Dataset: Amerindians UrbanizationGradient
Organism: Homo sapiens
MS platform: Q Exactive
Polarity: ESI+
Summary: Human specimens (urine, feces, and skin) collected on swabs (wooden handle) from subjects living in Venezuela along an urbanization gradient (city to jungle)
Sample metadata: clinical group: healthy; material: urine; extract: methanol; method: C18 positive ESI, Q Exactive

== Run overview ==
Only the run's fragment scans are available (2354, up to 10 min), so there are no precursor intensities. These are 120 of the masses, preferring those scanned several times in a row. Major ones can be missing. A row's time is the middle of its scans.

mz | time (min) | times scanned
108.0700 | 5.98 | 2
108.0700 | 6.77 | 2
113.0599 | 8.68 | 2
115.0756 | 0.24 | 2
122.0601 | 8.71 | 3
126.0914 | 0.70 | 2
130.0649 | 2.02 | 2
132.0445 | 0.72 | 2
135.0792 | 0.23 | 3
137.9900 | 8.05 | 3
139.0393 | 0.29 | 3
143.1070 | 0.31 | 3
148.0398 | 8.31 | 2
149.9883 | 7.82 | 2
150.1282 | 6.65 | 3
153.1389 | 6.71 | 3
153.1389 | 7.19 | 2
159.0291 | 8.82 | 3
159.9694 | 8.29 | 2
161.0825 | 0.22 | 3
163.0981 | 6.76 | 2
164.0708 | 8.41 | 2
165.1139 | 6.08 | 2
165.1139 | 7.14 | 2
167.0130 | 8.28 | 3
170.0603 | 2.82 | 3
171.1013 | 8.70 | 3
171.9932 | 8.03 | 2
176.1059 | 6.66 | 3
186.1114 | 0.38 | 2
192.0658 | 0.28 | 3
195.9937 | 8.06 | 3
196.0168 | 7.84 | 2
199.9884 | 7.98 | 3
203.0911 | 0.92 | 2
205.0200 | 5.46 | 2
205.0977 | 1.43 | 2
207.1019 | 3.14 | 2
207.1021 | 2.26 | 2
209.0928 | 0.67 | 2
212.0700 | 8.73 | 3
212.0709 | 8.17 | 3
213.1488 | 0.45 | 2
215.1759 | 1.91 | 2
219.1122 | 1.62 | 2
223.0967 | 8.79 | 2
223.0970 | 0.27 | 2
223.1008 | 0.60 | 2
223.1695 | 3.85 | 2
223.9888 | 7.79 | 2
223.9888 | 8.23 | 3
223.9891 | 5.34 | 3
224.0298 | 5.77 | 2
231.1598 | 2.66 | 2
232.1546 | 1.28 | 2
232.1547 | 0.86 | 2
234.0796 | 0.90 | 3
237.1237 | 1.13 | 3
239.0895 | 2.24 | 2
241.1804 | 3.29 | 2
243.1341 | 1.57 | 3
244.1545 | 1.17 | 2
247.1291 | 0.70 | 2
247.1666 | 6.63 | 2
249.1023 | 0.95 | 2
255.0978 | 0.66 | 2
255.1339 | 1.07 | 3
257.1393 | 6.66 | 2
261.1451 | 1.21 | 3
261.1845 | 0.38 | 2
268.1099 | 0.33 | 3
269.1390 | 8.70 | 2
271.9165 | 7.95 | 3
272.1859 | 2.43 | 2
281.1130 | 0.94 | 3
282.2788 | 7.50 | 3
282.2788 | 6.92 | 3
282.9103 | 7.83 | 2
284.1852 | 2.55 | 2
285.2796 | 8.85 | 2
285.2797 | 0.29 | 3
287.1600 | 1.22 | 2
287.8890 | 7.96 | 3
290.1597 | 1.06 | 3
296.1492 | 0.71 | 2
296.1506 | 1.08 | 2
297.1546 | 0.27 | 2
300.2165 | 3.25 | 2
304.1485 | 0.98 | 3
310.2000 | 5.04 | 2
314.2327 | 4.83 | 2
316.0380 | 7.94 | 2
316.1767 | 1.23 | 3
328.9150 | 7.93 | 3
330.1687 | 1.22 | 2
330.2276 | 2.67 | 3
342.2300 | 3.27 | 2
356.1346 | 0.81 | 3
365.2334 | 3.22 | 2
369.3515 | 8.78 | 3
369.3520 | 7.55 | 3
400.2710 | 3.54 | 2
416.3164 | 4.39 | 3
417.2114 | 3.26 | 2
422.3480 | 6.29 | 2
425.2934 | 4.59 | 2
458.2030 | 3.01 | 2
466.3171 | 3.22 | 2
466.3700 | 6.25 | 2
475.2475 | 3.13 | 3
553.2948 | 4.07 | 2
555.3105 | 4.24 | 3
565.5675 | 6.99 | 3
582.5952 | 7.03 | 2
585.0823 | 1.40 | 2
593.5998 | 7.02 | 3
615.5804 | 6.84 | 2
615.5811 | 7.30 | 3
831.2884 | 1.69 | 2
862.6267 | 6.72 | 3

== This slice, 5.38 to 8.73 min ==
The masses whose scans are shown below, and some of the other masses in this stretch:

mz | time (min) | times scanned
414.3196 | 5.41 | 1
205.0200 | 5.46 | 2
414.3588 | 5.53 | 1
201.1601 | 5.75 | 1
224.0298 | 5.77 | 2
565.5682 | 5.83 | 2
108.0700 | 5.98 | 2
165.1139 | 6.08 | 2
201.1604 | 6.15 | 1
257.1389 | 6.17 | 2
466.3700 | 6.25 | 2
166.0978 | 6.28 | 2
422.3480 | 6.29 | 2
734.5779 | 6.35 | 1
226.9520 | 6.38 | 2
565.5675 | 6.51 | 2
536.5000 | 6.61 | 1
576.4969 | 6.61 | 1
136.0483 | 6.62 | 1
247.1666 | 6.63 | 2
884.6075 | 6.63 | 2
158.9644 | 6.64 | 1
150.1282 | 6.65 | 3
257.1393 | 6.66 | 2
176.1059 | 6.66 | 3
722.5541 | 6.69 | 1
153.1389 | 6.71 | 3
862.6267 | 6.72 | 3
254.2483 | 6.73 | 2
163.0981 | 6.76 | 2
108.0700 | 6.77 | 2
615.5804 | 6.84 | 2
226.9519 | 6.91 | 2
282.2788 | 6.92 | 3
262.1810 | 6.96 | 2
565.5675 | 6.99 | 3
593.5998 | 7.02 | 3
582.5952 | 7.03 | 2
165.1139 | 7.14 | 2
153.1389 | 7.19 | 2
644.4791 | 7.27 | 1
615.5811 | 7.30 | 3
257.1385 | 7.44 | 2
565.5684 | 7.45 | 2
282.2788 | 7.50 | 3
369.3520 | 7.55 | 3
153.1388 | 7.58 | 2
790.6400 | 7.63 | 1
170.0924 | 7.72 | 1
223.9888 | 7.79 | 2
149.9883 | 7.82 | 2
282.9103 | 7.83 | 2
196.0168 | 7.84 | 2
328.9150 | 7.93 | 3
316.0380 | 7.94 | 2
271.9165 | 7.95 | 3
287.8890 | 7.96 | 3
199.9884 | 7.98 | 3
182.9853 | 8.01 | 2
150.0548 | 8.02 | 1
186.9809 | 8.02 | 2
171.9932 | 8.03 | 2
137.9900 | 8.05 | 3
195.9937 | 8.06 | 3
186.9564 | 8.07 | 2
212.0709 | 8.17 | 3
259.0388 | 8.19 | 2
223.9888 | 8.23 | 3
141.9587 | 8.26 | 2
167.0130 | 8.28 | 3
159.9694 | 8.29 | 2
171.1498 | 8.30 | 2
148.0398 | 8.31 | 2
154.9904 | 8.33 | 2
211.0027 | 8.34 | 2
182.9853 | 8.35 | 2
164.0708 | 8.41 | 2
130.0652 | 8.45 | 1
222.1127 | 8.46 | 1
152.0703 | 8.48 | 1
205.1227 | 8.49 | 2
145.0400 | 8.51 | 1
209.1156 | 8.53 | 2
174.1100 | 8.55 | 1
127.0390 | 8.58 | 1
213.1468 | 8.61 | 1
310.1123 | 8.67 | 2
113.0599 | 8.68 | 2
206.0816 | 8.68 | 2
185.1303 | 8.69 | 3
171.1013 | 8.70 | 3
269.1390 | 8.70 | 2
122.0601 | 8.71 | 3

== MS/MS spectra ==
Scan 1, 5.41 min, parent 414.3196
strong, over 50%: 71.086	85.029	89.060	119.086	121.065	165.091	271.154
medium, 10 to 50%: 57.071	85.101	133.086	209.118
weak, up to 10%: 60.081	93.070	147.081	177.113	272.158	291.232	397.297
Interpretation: [M+H]+ of CAR 16:1;O, C23H43NO5 (rule-based lipid annotation).
Annotated peaks: m/z 57.071 C4H9+; m/z 60.081 C3H10N+; m/z 71.086 C5H11+; m/z 85.029 C4H5O2+; m/z 85.101 C6H13+; m/z 93.070 C7H9+; m/z 119.086 C9H11+; m/z 121.065 C8H9O+; m/z 147.081 C10H11O+; m/z 165.091 C10H13O2+; m/z 209.118 C12H17O3+; m/z 271.154 C14H23O5+ loss of C9H21N; m/z 397.297 C23H41O5+ loss of NH3

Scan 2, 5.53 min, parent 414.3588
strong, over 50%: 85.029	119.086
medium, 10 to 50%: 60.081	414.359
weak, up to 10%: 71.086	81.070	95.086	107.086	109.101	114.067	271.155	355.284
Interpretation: CAR 17:0, C24H47NO4, [M+H]+; acylcarnitine by its class-specific fragments. The spectrum gives chain length, not branching or attachment site.
Annotated peaks: m/z 60.081 C3H10N+; m/z 85.029 C4H5O2+; m/z 95.086 C7H11+; m/z 119.086 C9H11+; m/z 355.284 C21H39O4+ loss of C3H9N; m/z 414.359 precursor

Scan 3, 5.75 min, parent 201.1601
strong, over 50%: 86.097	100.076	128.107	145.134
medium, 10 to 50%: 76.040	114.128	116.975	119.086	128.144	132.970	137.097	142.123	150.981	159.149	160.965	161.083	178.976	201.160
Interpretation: C10H21N2O2+; most likely C10H20N2O2 as [M+H]+. No structure assigned.
Annotated peaks: m/z 76.040 C2H6NO2+ loss of C8H15N; m/z 86.097 C5H12N+ loss of C5H9NO2; m/z 100.076 C5H10NO+ loss of C5H11NO; m/z 114.128 C7H16N+ loss of C3H5NO2; m/z 119.086 C9H11+; m/z 128.107 C7H14NO+ loss of C3H7NO; m/z 128.144 C8H18N+ loss of C2H3NO2; m/z 137.097 C9H13O+; m/z 142.123 C8H16NO+ loss of C2H5NO; m/z 145.134 C7H17N2O+ loss of C3H4O; m/z 159.149 C8H19N2O+ loss of C2H2O; m/z 201.160 precursor

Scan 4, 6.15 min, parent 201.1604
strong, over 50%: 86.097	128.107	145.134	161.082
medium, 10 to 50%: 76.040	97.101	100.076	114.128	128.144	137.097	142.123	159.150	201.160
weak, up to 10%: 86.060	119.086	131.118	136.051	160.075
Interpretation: C10H21N2O2+; most likely C10H20N2O2 as [M+H]+. No structure assigned.
Annotated peaks: m/z 76.040 C2H6NO2+ loss of C8H15N; m/z 86.060 C4H8NO+ loss of C6H13NO; m/z 86.097 C5H12N+ loss of C5H9NO2; m/z 97.101 C7H13+ loss of C3H8N2O2; m/z 100.076 C5H10NO+ loss of C5H11NO; m/z 114.128 C7H16N+ loss of C3H5NO2; m/z 119.086 C9H11+; m/z 128.107 C7H14NO+ loss of C3H7NO; m/z 128.144 C8H18N+ loss of C2H3NO2; m/z 131.118 C6H15N2O+ loss of C4H6O; m/z 137.097 C9H13O+; m/z 142.123 C8H16NO+ loss of C2H5NO; m/z 145.134 C7H17N2O+ loss of C3H4O; m/z 159.150 C8H19N2O+ loss of C2H2O; m/z 201.160 precursor
Possible structures for C10H20N2O2 [M+H]+ (probability): CCC(=O)NCCCCCNC(C)=O (in silico) (0.14); N-[4-(propanoylamino)butyl]propanamide, CCC(=O)NCCCCNC(=O)CC (0.05); none of these (0.81)

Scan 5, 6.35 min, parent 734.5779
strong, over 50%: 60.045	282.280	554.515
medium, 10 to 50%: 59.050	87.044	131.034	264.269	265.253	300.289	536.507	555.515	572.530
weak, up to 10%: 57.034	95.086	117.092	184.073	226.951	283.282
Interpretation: C40H80NO10+; most likely C40H79NO10 as [M+H]+. No structure assigned.
Annotated peaks: m/z 57.034 C3H5O+; m/z 59.050 C3H7O+; m/z 60.045 C2H6NO+; m/z 87.044 C4H7O2+; m/z 95.086 C7H11+; m/z 117.092 C6H13O2+; m/z 131.034 C5H7O4+; m/z 264.269 C18H34N+; m/z 265.253 C18H33O+; m/z 282.280 C18H36NO+; m/z 300.289 C18H38NO2+; m/z 536.507 C34H66NO3+ loss of C6H14O7; m/z 554.515 C34H68NO4+ loss of C6H12O6; m/z 555.515 C38H67O2+

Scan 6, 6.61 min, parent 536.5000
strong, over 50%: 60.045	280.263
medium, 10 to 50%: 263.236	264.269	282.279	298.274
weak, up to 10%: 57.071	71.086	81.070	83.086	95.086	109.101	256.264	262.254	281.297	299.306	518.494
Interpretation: Fragments with one fitting formula: 95.086 C7H11+, 60.045 C2H6NO+, 57.071 C4H9+.

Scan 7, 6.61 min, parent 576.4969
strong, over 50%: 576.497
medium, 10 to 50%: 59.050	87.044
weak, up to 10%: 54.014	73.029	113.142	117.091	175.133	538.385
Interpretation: Tentative composition C36H66NO4+. This scan alone may not settle the call.
Annotated peaks: m/z 59.050 C3H7O+; m/z 73.029 C3H5O2+; m/z 87.044 C4H7O2+; m/z 117.091 C6H13O2+; m/z 175.133 C9H19O3+; m/z 576.497 precursor

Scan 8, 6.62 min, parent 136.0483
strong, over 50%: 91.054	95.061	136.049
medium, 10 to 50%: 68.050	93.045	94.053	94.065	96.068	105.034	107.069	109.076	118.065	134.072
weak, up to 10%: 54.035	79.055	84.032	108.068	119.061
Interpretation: Composition C4H7N3NaO+; not identified further. Another ion of the same compound would help confirm this.

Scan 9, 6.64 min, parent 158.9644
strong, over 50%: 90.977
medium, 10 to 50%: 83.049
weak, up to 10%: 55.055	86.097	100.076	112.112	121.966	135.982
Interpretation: Reads as salt cluster ion.

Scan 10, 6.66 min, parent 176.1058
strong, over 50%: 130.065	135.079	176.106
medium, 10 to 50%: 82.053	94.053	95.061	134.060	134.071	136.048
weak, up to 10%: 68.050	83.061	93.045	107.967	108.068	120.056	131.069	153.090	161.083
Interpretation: Fragments with one fitting formula: 130.065 C9H8N+, 68.050 C4H6N+. Possible markers: 130.065 (indole methylene).

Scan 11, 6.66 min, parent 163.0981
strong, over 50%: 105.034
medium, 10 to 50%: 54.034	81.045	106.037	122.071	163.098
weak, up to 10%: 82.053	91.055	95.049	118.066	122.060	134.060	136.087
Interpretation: Composition C8H11N4+; not identified further. Much of the strong signal is not assigned to this ion.

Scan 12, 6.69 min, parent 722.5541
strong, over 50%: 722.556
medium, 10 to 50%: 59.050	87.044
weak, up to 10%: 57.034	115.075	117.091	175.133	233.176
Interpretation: Tentatively the lipid HexCer 34:1;O2 (C40H77NO8, [M+Na]+). Another ion of the same compound would help confirm this.
Annotated peaks: m/z 57.034 C3H5O+; m/z 59.050 C3H7O+; m/z 87.044 C4H7O2+; m/z 117.091 C6H13O2+; m/z 175.133 C9H19O3+; m/z 722.556 precursor

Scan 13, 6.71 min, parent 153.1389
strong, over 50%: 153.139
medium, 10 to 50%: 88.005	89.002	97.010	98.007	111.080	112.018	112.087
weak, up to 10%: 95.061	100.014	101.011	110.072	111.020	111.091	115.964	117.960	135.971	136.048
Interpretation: Tentative composition C9H17N2+. Another ion of the same compound would help confirm this. Much of the strong signal is not assigned to this ion.

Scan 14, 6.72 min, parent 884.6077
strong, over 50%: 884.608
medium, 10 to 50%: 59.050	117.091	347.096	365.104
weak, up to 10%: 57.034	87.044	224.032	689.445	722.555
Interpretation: Probably Hex2Cer 34:1;O2, C46H87NO13, as [M+Na]+. This scan alone may not settle the call.
Annotated peaks: m/z 57.034 C3H5O+; m/z 59.050 C3H7O+; m/z 87.044 C4H7O2+; m/z 117.091 C6H13O2+; m/z 722.555 C40H77NNaO8+ loss of C6H10O5; m/z 884.608 precursor

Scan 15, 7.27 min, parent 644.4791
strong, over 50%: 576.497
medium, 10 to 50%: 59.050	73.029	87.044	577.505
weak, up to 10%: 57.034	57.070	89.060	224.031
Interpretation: Fragments with one fitting formula: 87.044 C4H7O2+, 73.029 C3H5O2+, 59.050 C3H7O+, 57.034 C3H5O+.

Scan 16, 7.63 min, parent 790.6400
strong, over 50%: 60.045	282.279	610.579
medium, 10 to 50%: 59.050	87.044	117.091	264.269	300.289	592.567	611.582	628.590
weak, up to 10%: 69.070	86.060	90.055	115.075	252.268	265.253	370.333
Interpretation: [M+H]+ of HexCer 38:0;O4, C44H87NO10.
Annotated peaks: m/z 59.050 C3H7O+; m/z 60.045 C2H6NO+; m/z 69.070 C5H9+; m/z 86.060 C4H8NO+; m/z 87.044 C4H7O2+; m/z 90.055 C3H8NO2+; m/z 115.075 C6H11O2+; m/z 117.091 C6H13O2+; m/z 252.268 C17H34N+; m/z 264.269 C18H34N+; m/z 265.253 C18H33O+; m/z 282.279 C18H36NO+; m/z 300.289 C18H38NO2+; m/z 370.333 C22H44NO3+; m/z 592.567 C38H74NO3+ loss of C6H14O7; m/z 610.579 C38H76NO4+ loss of C6H12O6; m/z 628.590 C38H78NO5+ loss of C6H10O5

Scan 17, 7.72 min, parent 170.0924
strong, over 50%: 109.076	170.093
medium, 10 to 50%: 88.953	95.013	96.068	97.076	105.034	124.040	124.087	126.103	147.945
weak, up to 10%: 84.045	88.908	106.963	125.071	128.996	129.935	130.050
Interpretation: C7H12N3O2+; most likely C7H11N3O2 as [M+H]+. No structure assigned.
Annotated peaks: m/z 84.045 C4H6NO+ loss of C3H6N2O; m/z 95.013 C5H3O2+ loss of C2H9N3; m/z 97.076 C5H9N2+ loss of C2H3NO2; m/z 109.076 C6H9N2+ loss of CH3NO2; m/z 124.040 C6H6NO2+ loss of CH6N2; m/z 124.087 C6H10N3+ loss of CH2O2; m/z 125.071 C6H9N2O+ loss of CH3NO; m/z 126.103 C6H12N3+ loss of CO2; m/z 170.093 precursor
Possible structures for C7H11N3O2 [M+H]+ (probability): 3-methylhistidine, Cn1cncc1CC(N)C(=O)O (0.30); 1-Methyl-L-histidine, Cn1cnc(CC(N)C(=O)O)c1 (0.10); none of these (0.60)

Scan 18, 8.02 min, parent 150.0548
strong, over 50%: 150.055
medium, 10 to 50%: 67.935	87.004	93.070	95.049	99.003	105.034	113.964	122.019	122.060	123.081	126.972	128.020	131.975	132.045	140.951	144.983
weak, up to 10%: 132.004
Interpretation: Composition C8H8NO2+; not identified further. Much of the strong signal is not assigned to this ion.

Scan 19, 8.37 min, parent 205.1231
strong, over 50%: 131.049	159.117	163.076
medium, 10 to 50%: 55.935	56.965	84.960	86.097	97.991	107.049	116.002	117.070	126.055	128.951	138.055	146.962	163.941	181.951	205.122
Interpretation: Mass differences fit C3H6 to 163.076, CH2O2 to 159.117. Fragments with one fitting formula: 159.117 C12H15+, 117.070 C9H9+, 86.097 C5H12N+. Possible markers: 86.097 (leucine or isoleucine immonium).

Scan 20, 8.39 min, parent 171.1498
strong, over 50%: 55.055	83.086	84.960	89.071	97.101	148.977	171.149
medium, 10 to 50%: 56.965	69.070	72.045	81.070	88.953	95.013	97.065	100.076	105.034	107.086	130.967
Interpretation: C9H19N2O+; most likely C9H18N2O as [M+H]+. No structure assigned. This scan alone may not settle the call.
Annotated peaks: m/z 55.055 C4H7+ loss of C5H12N2O; m/z 69.070 C5H9+ loss of C4H10N2O; m/z 72.045 C3H6NO+ loss of C6H13N; m/z 81.070 C6H9+ loss of C3H10N2O; m/z 83.086 C6H11+ loss of C3H8N2O; m/z 89.071 C3H9N2O+ loss of C6H10; m/z 97.065 C6H9O+ loss of C3H10N2; m/z 97.101 C7H13+ loss of C2H6N2O; m/z 100.076 C5H10NO+ loss of C4H9N; m/z 107.086 C8H11+; m/z 171.149 precursor
Possible structures for C9H18N2O [M+H]+ (probability): 3-Cyclohexyl-1,1-dimethylurea, CN(C)C(=O)NC1CCCCC1 (0.19); none of these (0.81)

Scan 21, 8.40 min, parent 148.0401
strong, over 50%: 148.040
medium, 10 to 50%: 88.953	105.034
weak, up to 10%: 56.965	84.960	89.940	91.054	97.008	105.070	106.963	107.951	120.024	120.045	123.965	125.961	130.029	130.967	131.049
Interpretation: Tentative composition C8H6NO2+. This scan alone may not settle the call.

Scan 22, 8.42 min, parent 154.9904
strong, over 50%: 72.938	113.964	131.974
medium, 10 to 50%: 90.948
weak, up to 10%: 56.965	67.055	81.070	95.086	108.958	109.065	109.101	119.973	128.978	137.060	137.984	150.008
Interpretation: Reads as inorganic or metal-containing ion.

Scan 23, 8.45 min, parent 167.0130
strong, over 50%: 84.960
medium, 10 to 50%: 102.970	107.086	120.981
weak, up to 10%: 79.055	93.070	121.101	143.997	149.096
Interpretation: Reads as inorganic or metal-containing ion.

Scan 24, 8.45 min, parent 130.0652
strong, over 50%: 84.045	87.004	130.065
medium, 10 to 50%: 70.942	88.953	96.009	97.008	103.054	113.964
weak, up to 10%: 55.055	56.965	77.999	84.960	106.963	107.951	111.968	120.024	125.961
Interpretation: Composition C9H8N+; not identified further. Possibly formed in the source. Much of the strong signal is not assigned to this ion.

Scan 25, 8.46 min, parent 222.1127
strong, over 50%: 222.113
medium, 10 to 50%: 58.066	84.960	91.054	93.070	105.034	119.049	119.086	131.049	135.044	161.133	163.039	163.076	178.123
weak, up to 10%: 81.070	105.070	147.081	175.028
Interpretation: C12H16NO3+; most likely C12H16NO3 as [M]+. No structure assigned.
Annotated peaks: m/z 58.066 C3H8N+ loss of C9H8O3; m/z 81.070 C6H9+ loss of C6H7NO3; m/z 91.054 C7H7+ loss of C5H9NO3; m/z 93.070 C7H9+ loss of C5H7NO3; m/z 105.034 C7H5O+ loss of C5H11NO2; m/z 105.070 C8H9+ loss of C4H7NO3; m/z 119.049 C8H7O+ loss of C4H9NO2; m/z 119.086 C9H11+ loss of C3H5NO3; m/z 131.049 C9H7O+ loss of C3H9NO2; m/z 135.044 C8H7O2+ loss of C4H9NO; m/z 147.081 C10H11O+ loss of C2H5NO2; m/z 163.039 C9H7O3+ loss of C3H9N; m/z 163.076 C10H11O2+ loss of C2H5NO; m/z 178.123 C11H16NO+ loss of CO2; m/z 222.113 precursor
Possible structures for C12H16NO3 [M]+ (probability): C[N+](C)(C)C(C(=O)O)C(=O)c1ccccc1 (in silico) (0.17); none of these (0.83)

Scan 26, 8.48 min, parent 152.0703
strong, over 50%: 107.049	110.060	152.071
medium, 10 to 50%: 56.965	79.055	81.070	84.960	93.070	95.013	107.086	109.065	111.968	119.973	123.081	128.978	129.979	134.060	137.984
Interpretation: Composition C8H10NO2+; not identified further. This scan alone may not settle the call.
Annotated peaks: m/z 79.055 C6H7+ loss of C2H3NO2; m/z 81.070 C6H9+ loss of C2HNO2; m/z 93.070 C7H9+ loss of CHNO2; m/z 95.013 C5H3O2+ loss of C3H7N; m/z 107.049 C7H7O+ loss of CH3NO; m/z 109.065 C7H9O+ loss of HNCO; m/z 110.060 C6H8NO+ loss of C2H2O; m/z 134.060 C8H8NO+ loss of H2O; m/z 152.071 precursor

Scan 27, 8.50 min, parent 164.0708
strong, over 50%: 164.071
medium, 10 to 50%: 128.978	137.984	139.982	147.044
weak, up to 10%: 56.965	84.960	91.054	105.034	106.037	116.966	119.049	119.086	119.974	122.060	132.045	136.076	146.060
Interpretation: C9H10NO2+; most likely C9H9NO2 as [M+H]+. No structure assigned.

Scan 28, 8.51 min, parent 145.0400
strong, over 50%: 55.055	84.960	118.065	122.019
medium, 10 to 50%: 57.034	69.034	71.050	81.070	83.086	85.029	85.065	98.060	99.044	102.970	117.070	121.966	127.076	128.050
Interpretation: Fragments with one fitting formula: 85.065 C5H9O+, 81.070 C6H9+, 71.050 C4H7O+, 69.034 C4H5O+, 55.055 C4H7+.

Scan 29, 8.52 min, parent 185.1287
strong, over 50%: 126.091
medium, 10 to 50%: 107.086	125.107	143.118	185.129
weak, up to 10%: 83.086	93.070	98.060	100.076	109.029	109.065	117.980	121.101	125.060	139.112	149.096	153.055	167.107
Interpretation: [M+H]+ of C9H16N2O2; best candidate, uncertain: N-[3-(2-oxopyrrolidin-1-yl)propyl]acetamide, CC(=O)NCCCN1CCCC1=O.
Annotated peaks: m/z 83.086 C6H11+ loss of C3H6N2O2; m/z 93.070 C7H9+ loss of C2H8N2O2; m/z 98.060 C5H8NO+ loss of C4H9NO; m/z 100.076 C5H10NO+ loss of C4H7NO; m/z 107.086 C8H11+ loss of CH6N2O2; m/z 109.065 C7H9O+ loss of C2H8N2O; m/z 125.060 C7H9O2+ loss of C2H8N2; m/z 125.107 C7H13N2+ loss of C2H4O2; m/z 126.091 C7H12NO+ loss of C2H5NO; m/z 143.118 C7H15N2O+ loss of C2H2O; m/z 185.129 precursor
Possible structures for C9H16N2O2 [M+H]+ (probability): N-[3-(2-oxopyrrolidin-1-yl)propyl]acetamide, CC(=O)NCCCN1CCCC1=O (0.67); none of these (0.33)

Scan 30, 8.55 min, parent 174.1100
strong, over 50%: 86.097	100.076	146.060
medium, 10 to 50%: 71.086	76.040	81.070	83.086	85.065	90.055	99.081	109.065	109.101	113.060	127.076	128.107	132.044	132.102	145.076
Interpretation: Not annotated.

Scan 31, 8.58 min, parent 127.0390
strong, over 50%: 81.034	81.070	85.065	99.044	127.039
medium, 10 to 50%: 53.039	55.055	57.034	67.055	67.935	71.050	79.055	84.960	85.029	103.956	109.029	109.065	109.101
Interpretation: Composition C6H7O3+; not identified further.
Annotated peaks: m/z 53.039 C4H5+ loss of C2H2O3; m/z 55.055 C4H7+ loss of C2O3; m/z 57.034 C3H5O+ loss of C3H2O2; m/z 71.050 C4H7O+ loss of C2O2; m/z 81.034 C5H5O+ loss of CH2O2; m/z 85.029 C4H5O2+ loss of C2H2O; m/z 99.044 C5H7O2+ loss of CO; m/z 109.029 C6H5O2+ loss of H2O; m/z 127.039 precursor

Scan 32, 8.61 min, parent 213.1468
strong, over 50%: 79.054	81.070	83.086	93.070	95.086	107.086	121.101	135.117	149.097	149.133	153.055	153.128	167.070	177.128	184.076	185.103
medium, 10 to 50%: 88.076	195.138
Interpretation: Fragments with one fitting formula: 135.117 C10H15+, 121.101 C9H13+, 107.086 C8H11+, 95.086 C7H11+, 93.070 C7H9+, 79.054 C6H7+.

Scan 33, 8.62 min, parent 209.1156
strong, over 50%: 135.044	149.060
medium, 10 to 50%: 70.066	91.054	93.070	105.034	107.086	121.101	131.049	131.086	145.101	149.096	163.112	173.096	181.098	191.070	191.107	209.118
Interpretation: Fragments with one fitting formula: 145.101 C11H13+, 131.086 C10H11+, 121.101 C9H13+, 107.086 C8H11+, 93.070 C7H9+, 91.054 C7H7+, 70.066 C4H8N+. Possible markers: 91.054 (benzyl or tropylium), 70.066 (proline immonium).

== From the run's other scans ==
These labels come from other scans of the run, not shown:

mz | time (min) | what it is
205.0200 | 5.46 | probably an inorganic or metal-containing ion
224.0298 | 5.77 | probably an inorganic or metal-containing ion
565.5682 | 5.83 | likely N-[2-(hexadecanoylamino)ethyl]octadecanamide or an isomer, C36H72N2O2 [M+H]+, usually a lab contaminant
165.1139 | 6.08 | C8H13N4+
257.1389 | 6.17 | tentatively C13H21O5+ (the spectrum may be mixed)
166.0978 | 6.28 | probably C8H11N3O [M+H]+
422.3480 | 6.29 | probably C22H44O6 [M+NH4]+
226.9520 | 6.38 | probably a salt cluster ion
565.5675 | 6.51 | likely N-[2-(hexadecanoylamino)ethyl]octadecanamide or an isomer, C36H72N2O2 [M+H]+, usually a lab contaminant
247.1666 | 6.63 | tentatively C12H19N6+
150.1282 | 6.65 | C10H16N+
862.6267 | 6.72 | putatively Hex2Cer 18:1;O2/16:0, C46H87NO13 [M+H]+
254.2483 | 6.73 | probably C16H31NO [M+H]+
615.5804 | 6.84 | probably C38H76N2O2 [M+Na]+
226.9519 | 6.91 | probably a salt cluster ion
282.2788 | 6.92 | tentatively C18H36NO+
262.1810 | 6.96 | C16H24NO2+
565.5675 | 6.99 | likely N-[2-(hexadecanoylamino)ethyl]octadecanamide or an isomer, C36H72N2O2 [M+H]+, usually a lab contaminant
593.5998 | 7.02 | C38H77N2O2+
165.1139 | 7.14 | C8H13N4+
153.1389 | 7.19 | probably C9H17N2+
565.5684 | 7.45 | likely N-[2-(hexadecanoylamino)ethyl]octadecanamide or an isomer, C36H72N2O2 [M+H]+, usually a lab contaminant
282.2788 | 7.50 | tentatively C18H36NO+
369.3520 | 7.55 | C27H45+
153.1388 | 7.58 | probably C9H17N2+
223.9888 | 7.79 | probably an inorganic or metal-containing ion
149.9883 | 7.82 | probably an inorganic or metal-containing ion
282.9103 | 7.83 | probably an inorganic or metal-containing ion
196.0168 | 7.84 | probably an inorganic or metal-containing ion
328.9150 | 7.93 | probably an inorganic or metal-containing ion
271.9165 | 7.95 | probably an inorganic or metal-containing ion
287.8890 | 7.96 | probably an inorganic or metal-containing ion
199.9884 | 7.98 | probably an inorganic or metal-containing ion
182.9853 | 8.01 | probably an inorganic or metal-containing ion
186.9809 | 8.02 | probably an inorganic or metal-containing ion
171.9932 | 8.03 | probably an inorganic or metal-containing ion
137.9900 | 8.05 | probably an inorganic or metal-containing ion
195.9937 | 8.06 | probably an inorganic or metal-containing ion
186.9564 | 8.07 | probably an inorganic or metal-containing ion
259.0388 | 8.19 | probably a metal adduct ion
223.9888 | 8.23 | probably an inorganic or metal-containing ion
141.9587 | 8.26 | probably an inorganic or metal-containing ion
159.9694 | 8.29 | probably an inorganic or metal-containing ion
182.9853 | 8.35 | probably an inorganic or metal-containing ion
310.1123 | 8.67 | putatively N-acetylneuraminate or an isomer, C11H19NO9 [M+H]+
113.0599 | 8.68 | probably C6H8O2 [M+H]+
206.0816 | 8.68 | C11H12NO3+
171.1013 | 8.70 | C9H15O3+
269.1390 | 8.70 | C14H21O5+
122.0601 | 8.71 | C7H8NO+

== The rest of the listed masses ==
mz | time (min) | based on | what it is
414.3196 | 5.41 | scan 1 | CAR 16:1;O, C23H43NO5 [M+H]+
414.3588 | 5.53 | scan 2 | CAR 17:0, C24H47NO4 [M+H]+
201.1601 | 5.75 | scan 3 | probably C10H20N2O2 [M+H]+
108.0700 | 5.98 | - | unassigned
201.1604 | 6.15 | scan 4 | probably C10H20N2O2 [M+H]+
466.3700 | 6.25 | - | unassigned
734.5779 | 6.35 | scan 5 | probably C40H79NO10 [M+H]+
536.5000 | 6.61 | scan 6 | unassigned
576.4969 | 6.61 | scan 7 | tentatively C36H66NO4+
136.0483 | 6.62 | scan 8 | probably C4H7N3NaO+
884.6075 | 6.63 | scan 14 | likely Hex2Cer 34:1;O2, C46H87NO13 [M+Na]+
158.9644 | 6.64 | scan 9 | probably a salt cluster ion
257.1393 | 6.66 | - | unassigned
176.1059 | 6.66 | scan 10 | unassigned
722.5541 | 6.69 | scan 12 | tentatively HexCer 34:1;O2, C40H77NO8 [M+Na]+
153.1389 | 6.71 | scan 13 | tentatively C9H17N2+ (the spectrum may be mixed)
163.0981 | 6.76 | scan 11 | probably C8H11N4+ (the spectrum may be mixed)
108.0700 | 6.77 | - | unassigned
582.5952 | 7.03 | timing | probably [M+NH4]+ of the molecule that gives 565.5675 (likely N-[2-(hexadecanoylamino)ethyl]octadecanamide or an isomer), usually a lab contaminant
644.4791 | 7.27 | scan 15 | unassigned
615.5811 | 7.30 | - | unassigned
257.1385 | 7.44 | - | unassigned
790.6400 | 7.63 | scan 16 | HexCer 38:0;O4, C44H87NO10 [M+H]+
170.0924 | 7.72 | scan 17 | probably C7H11N3O2 [M+H]+
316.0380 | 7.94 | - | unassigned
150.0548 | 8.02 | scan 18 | probably C8H8NO2+ (the spectrum may be mixed)
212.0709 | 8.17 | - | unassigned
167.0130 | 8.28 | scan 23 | probably an inorganic or metal-containing ion
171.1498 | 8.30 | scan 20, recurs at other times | probably C9H18N2O [M+H]+ (perhaps background, or a peak's tail)
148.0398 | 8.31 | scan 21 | tentatively C8H6NO2+
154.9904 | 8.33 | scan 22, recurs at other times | probably an inorganic or metal-containing ion (perhaps background, or a peak's tail)
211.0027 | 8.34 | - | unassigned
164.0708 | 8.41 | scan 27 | probably C9H9NO2 [M+H]+
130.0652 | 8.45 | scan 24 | probably C9H8N+ (the spectrum may be mixed)
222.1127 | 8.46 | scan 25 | probably C12H16NO3 [M]+
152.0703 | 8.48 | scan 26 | probably C8H10NO2+
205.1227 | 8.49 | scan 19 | unassigned
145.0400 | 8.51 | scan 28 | unassigned
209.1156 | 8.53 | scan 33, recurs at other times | unassigned (perhaps background, or a peak's tail)
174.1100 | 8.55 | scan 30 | unassigned
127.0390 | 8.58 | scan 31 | C6H7O3+
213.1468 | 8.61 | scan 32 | unassigned
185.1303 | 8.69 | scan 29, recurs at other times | tentatively N-[3-(2-oxopyrrolidin-1-yl)propyl]acetamide, C9H16N2O2 [M+H]+ (perhaps background, or a peak's tail)

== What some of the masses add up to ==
- At 6.99 min, 2 masses probably come from one molecule, likely N-[2-(hexadecanoylamino)ethyl]octadecanamide or an isomer (C36H72N2O2), usually a lab contaminant: 565.5675 [M+H]+ and 582.5952 [M+NH4]+.